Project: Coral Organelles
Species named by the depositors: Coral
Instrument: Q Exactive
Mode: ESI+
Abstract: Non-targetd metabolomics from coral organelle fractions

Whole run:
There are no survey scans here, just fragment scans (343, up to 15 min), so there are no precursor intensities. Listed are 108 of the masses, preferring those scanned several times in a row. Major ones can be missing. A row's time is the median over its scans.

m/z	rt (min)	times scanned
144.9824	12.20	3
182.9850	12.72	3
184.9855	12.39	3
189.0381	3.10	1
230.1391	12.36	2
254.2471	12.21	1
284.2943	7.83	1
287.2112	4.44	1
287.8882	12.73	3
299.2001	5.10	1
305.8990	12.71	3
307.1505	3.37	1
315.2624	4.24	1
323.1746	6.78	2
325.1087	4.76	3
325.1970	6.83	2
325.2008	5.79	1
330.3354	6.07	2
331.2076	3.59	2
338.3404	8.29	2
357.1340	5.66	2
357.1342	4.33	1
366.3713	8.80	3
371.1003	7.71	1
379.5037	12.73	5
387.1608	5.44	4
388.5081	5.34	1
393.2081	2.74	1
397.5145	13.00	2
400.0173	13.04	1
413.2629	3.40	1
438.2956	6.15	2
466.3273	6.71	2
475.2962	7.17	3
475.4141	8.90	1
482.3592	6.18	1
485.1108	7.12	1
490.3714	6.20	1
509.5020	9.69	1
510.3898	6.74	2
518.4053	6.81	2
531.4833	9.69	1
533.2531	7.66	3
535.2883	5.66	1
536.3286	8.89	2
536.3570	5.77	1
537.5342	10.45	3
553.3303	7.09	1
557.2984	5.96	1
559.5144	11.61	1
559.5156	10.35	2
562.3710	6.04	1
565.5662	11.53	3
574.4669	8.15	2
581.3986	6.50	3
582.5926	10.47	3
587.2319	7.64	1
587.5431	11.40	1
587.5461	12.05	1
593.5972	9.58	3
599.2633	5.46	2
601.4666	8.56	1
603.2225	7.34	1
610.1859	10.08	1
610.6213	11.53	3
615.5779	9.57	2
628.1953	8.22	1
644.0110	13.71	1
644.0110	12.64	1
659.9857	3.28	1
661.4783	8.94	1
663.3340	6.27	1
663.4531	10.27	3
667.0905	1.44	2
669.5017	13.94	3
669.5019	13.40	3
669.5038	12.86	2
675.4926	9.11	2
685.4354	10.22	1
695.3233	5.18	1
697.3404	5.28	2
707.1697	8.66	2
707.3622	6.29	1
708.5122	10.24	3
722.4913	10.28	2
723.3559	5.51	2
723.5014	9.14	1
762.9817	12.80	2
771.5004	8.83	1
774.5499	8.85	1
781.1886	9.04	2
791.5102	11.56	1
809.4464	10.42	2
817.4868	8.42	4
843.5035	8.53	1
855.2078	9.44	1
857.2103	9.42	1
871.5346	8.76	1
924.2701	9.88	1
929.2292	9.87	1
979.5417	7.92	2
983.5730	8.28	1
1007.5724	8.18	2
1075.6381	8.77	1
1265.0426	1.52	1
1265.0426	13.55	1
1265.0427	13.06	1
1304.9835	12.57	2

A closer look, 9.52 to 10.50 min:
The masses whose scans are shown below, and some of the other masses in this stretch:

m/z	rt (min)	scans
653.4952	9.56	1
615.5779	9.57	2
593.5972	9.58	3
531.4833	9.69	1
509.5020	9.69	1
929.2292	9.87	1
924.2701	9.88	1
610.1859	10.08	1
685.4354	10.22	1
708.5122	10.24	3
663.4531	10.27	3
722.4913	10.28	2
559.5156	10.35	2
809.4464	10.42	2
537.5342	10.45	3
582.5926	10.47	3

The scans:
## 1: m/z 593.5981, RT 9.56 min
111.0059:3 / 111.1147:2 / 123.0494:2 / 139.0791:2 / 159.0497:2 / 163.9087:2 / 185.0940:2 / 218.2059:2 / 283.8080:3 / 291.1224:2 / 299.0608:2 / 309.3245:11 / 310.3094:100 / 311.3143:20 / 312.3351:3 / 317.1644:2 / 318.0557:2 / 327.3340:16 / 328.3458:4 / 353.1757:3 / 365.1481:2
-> Ion formula probably C38H77N2O2+. This scan alone may not settle the call.

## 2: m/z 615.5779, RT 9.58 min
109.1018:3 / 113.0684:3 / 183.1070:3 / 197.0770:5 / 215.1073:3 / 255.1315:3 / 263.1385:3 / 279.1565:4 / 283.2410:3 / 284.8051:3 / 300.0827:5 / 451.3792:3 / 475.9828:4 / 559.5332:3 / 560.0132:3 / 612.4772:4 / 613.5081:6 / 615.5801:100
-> Ion formula probably C38H76N2NaO2+. This ion alone may not settle the call.

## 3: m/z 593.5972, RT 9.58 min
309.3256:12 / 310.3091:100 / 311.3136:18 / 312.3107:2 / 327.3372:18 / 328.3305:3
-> Ion formula probably C38H77N2O2+. This scan alone may not settle the call.

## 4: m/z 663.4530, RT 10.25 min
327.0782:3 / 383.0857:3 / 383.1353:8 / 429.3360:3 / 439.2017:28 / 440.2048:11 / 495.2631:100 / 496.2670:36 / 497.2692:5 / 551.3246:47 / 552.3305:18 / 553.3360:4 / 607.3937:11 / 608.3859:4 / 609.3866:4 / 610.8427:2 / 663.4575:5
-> Ion formula probably C42H64O4P+. This scan alone may not settle the call.

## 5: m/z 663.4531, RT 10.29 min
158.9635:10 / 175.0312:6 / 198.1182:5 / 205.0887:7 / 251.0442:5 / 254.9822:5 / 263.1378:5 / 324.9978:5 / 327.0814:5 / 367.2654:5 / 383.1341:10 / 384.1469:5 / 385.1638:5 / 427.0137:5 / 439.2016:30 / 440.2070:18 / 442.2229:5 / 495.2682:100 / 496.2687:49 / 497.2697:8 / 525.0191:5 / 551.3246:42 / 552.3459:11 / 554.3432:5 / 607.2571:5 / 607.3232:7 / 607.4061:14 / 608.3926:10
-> Likely Tris(2,4-di-tert-butylphenyl)phosphate, CC(C)(C)c1ccc(OP(=O)(Oc2ccc(C(C)(C)C)cc2C(C)(C)C)Oc2ccc(C(C)(C)C)cc2C(C)(C)C)c(C(C)(C)C)c1 or a close isomer (C42H63O4P, [M+H]+).

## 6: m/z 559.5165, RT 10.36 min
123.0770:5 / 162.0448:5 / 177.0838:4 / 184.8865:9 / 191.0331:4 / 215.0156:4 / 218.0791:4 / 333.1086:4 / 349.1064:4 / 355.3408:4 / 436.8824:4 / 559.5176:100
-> Composition C34H68N2NaO2+; not identified further. This ion alone may not settle the call.

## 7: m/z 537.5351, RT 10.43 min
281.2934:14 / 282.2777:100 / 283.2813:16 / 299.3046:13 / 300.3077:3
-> Composition C34H69N2O2+; not identified further. This scan alone may not settle the call.

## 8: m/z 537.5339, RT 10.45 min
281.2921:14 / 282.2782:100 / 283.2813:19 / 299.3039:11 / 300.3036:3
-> Composition C34H69N2O2+; not identified further.

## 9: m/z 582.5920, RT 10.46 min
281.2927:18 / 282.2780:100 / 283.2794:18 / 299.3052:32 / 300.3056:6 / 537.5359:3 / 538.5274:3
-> Ion formula probably C36H76N3O2+.

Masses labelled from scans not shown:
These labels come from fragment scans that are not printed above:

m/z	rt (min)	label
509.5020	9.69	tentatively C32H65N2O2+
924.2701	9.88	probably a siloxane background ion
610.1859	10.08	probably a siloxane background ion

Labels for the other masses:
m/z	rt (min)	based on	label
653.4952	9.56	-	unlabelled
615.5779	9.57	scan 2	tentatively C38H76N2NaO2+
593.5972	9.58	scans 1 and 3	tentatively C38H77N2O2+
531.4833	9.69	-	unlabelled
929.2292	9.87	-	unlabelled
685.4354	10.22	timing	probably [M+Na]+ of the molecule that gives 663.4531 (likely Tris(2,4-di-tert-butylphenyl)phosphate or an isomer), usually a lab contaminant
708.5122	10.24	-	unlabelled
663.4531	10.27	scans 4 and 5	likely Tris(2,4-di-tert-butylphenyl)phosphate or an isomer, C42H63O4P [M+H]+, usually a lab contaminant
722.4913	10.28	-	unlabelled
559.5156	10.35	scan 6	probably C34H68N2NaO2+
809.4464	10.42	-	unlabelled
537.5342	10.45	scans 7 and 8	probably C34H69N2O2+
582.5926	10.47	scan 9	tentatively C36H76N3O2+

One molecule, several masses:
- At 10.27 min, 2 masses probably come from one molecule, likely Tris(2,4-di-tert-butylphenyl)phosphate or an isomer (C42H63O4P), usually a lab contaminant: 663.4531 [M+H]+ and 685.4354 [M+Na]+.